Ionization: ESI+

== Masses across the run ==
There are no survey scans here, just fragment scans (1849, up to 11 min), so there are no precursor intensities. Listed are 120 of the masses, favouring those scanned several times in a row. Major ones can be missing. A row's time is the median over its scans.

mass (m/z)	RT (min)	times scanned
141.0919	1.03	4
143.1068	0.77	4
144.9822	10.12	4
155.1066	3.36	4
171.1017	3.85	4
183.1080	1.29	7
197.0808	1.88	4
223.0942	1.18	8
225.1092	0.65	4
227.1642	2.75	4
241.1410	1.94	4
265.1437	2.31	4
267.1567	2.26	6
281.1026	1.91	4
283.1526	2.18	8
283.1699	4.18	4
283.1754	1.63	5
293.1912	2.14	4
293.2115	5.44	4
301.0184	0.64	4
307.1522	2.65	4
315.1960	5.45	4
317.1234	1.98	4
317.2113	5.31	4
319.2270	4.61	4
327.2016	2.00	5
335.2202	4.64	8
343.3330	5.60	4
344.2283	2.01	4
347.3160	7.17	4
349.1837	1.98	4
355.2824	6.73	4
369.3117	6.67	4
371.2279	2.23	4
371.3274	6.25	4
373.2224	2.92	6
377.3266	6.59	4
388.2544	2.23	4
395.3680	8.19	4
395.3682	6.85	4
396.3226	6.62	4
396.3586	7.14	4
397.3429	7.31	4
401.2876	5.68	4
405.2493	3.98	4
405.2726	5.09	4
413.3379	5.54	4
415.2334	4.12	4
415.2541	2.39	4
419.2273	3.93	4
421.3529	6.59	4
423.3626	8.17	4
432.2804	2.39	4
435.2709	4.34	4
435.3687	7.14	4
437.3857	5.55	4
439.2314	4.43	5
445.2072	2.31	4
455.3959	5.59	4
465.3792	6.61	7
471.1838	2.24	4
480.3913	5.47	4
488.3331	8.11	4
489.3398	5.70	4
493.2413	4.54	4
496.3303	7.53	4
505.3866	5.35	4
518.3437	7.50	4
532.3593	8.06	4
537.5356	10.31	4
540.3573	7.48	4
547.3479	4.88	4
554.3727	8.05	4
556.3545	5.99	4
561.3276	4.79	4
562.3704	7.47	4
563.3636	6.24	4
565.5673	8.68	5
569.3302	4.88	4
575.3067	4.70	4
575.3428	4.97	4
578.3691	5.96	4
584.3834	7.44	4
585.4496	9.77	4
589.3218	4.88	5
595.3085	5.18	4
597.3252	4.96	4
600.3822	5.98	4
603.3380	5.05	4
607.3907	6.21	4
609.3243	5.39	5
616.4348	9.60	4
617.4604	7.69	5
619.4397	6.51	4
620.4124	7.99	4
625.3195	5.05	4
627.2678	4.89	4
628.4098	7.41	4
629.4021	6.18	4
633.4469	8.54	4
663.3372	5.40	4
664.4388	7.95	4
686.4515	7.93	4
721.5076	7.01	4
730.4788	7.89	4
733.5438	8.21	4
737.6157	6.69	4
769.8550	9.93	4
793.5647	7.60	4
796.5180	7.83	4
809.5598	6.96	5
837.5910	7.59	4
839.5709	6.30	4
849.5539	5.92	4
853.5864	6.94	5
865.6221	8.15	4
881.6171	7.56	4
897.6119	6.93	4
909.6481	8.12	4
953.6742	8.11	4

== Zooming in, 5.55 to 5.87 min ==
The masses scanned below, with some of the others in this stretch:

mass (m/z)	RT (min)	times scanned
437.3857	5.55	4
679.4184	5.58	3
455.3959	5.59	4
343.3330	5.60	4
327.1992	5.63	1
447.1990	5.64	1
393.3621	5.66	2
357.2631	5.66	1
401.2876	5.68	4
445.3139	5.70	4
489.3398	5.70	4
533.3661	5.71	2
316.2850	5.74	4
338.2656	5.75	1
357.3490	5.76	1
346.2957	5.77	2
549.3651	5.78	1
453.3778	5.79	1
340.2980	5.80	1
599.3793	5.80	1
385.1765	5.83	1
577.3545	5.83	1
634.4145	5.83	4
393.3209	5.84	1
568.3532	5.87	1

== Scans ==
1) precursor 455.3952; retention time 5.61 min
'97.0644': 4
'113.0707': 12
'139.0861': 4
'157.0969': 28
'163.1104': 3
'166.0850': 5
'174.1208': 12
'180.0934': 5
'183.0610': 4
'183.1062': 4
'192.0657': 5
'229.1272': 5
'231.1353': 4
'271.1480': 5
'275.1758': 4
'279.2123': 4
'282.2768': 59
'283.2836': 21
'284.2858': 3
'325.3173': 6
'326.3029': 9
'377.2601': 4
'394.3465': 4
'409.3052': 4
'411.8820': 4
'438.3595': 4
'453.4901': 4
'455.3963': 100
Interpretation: Small ions: 157.0969 C7H13N2O2+, 113.0707 C5H9N2O+, 97.0644 C6H9O+.

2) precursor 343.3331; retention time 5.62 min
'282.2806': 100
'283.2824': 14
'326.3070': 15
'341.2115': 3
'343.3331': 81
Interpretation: Mass differences fit NH3 to 326.3070. The ion is C20H43N2O2+. This scan alone may not settle the call.

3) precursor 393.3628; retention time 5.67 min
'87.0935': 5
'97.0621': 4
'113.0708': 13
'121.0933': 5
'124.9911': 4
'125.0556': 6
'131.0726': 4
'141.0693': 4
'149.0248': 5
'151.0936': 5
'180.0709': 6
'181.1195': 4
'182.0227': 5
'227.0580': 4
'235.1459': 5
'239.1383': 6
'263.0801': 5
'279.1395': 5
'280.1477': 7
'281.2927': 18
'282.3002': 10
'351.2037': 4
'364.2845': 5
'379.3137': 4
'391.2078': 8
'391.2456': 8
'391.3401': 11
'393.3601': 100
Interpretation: Small ions: 141.0693 C11H9+, 113.0708 C5H9N2O+.

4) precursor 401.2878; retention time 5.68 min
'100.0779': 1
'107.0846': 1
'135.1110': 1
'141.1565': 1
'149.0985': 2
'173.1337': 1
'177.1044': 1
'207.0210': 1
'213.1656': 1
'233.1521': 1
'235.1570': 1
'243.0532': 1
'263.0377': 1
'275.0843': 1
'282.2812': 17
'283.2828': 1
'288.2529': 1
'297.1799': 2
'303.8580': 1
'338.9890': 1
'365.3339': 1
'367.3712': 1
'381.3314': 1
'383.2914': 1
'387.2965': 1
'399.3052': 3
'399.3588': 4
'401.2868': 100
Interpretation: Ion formula probably C20H42NaO6+. This ion alone may not settle the call.

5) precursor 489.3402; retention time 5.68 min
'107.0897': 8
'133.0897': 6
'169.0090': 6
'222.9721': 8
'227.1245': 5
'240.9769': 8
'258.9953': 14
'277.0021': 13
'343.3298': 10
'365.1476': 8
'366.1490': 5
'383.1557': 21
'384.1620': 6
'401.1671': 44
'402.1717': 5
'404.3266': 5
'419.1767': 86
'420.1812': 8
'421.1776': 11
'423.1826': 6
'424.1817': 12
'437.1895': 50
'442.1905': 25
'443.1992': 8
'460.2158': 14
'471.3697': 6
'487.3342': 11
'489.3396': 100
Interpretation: Ion formula probably C24H50NaO8+. This ion alone may not settle the call. Some main peaks are unassigned, so the spectrum may be mixed.

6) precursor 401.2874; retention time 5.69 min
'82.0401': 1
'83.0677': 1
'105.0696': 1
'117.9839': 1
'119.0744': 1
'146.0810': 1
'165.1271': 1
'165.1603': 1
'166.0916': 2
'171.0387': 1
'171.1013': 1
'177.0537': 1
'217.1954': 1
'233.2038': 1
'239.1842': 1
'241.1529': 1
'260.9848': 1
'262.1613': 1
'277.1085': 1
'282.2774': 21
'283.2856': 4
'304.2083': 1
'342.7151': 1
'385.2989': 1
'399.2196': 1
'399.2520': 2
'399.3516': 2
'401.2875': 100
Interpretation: The ion is C20H42NaO6+. This ion alone may not settle the call.

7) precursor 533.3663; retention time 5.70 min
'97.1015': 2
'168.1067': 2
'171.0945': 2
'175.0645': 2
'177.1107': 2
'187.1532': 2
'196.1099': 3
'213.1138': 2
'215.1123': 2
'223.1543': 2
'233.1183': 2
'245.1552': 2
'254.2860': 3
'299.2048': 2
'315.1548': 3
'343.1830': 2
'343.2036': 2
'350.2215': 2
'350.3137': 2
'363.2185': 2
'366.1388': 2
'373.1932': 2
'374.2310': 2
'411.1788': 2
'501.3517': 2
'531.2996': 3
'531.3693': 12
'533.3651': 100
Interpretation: The ion is C26H54NaO9+. This ion alone may not settle the call.

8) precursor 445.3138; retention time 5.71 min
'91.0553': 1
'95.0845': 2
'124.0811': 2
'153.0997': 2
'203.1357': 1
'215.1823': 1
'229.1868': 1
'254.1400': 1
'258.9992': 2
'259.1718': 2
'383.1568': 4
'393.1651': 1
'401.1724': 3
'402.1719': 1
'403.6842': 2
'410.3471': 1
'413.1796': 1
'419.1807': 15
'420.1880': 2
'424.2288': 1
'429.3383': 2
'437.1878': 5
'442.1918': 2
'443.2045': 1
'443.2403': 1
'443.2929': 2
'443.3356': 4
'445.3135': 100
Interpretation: The ion is C22H46NaO7+. This ion alone may not settle the call.

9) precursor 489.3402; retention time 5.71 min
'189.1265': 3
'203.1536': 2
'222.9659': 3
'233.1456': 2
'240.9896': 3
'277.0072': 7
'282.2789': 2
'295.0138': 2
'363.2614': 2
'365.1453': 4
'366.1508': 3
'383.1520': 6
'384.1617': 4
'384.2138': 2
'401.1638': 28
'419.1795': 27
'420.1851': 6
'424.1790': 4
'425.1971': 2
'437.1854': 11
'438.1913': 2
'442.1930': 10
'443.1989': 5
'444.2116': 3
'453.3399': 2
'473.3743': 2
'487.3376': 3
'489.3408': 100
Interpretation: Ion formula probably C24H50NaO8+. This ion alone may not settle the call.

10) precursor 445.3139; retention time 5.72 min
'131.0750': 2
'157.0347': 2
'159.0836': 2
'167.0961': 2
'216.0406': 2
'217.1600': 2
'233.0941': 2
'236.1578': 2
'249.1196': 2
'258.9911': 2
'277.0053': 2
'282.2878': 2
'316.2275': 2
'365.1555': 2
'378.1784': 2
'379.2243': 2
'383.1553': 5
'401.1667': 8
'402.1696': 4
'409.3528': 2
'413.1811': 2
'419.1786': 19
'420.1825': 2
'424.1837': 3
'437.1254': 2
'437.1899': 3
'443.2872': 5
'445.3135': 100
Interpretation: Ion formula probably C22H46NaO7+. This ion alone may not settle the call.

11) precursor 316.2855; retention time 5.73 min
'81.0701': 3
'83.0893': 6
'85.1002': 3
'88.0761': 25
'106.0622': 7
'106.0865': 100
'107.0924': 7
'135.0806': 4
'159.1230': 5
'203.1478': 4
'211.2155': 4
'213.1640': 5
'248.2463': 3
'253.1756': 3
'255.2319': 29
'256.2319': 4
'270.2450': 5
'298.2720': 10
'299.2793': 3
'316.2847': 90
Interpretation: Fragment formulas: 255.2319 C16H31O2+, 106.0865 C4H12NO2+, 88.0761 C4H10NO+. [M+H]+ of C18H37NO3; a weak lead is N,N-bis(2-hydroxyethyl)tetradecanamide, CCCCCCCCCCCCCC(=O)N(CCO)CCO or something close to it.

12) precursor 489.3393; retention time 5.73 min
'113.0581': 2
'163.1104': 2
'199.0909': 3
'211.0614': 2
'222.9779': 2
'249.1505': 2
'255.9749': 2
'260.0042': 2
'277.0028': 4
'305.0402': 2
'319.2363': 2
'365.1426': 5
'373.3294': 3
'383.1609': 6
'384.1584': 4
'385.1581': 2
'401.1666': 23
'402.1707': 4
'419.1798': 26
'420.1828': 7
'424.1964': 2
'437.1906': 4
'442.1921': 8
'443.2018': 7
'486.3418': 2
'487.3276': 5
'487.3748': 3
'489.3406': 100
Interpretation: The ion is C24H50NaO8+. This ion alone may not settle the call.

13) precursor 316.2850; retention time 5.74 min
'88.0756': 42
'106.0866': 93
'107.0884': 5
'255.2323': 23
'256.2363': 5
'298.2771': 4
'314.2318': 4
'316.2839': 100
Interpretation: Fragments: 255.2323 C16H31O2+, 106.0866 C4H12NO2+, 88.0756 C4H10NO+. [M+H]+ of C18H37NO3; probably N,N-bis(2-hydroxyethyl)tetradecanamide, CCCCCCCCCCCCCC(=O)N(CCO)CCO or a near isomer.

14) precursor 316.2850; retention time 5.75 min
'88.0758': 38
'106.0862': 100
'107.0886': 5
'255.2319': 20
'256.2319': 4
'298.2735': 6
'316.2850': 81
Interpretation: Assigned product ions: 106.0862 C4H12NO2+, 88.0758 C4H10NO+. [M+H]+ of C18H37NO3; probably N,N-bis(2-hydroxyethyl)tetradecanamide, CCCCCCCCCCCCCC(=O)N(CCO)CCO or a near isomer.

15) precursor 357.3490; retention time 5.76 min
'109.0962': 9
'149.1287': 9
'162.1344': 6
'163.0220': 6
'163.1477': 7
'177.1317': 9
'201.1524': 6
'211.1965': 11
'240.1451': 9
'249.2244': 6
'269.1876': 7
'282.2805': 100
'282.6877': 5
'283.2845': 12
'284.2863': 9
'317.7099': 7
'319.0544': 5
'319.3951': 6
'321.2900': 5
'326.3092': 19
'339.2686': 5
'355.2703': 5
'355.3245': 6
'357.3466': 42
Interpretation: Ion formula probably C21H45N2O2+. This scan alone may not settle the call.

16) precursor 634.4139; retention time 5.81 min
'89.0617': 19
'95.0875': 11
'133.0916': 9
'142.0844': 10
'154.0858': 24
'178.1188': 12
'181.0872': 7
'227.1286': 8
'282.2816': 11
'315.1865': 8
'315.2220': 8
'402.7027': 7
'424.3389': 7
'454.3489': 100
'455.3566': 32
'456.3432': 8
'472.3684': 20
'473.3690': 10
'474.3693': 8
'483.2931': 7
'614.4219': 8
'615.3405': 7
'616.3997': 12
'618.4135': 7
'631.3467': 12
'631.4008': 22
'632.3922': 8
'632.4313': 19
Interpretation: Mass differences fit C6H12O6 to 454.3489. Small ions: 154.0858 C8H12NO2+.

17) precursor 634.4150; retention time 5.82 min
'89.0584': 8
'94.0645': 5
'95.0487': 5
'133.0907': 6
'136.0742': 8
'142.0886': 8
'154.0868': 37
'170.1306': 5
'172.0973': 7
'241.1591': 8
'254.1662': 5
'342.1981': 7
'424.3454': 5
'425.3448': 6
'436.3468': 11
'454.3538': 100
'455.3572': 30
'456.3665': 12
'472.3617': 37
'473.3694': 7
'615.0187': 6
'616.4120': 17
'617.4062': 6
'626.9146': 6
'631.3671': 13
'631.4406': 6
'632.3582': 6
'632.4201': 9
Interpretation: Mass differences fit C6H10O5 to 472.3617. Ion formula probably C31H57N5NaO7+. This ion alone may not settle the call.

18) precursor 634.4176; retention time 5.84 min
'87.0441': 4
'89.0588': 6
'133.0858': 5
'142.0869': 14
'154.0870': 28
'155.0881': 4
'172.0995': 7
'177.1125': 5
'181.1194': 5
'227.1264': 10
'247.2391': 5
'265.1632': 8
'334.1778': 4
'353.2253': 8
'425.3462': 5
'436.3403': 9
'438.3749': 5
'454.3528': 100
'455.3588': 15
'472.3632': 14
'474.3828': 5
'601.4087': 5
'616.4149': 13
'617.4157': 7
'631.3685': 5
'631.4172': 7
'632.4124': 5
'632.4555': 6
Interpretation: Mass differences fit C6H10O5 to 472.3632, C6H12O6 to 454.3528. Small ions: 89.0588 C4H9O2+.

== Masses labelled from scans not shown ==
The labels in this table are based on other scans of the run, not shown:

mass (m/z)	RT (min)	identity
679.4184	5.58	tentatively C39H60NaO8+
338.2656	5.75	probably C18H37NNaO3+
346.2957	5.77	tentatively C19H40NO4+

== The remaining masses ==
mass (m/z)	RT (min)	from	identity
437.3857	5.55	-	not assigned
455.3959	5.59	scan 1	not assigned
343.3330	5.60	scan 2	probably C20H43N2O2+
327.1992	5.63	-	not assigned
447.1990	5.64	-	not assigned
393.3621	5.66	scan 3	not assigned
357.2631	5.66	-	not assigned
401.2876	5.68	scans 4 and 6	tentatively C20H42NaO6+
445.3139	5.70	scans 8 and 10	probably C22H46NaO7+
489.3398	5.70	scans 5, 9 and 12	tentatively C24H50NaO8+ (the spectrum may be mixed)
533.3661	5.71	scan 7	probably C26H54NaO9+
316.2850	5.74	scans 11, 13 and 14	likely N,N-bis(2-hydroxyethyl)tetradecanamide or an isomer, C18H37NO3 [M+H]+, usually a lab contaminant
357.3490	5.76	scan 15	tentatively C21H45N2O2+
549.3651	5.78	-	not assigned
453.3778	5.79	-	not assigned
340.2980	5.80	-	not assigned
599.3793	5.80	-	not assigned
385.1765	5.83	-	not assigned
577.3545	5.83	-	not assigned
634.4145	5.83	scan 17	tentatively C31H57N5NaO7+
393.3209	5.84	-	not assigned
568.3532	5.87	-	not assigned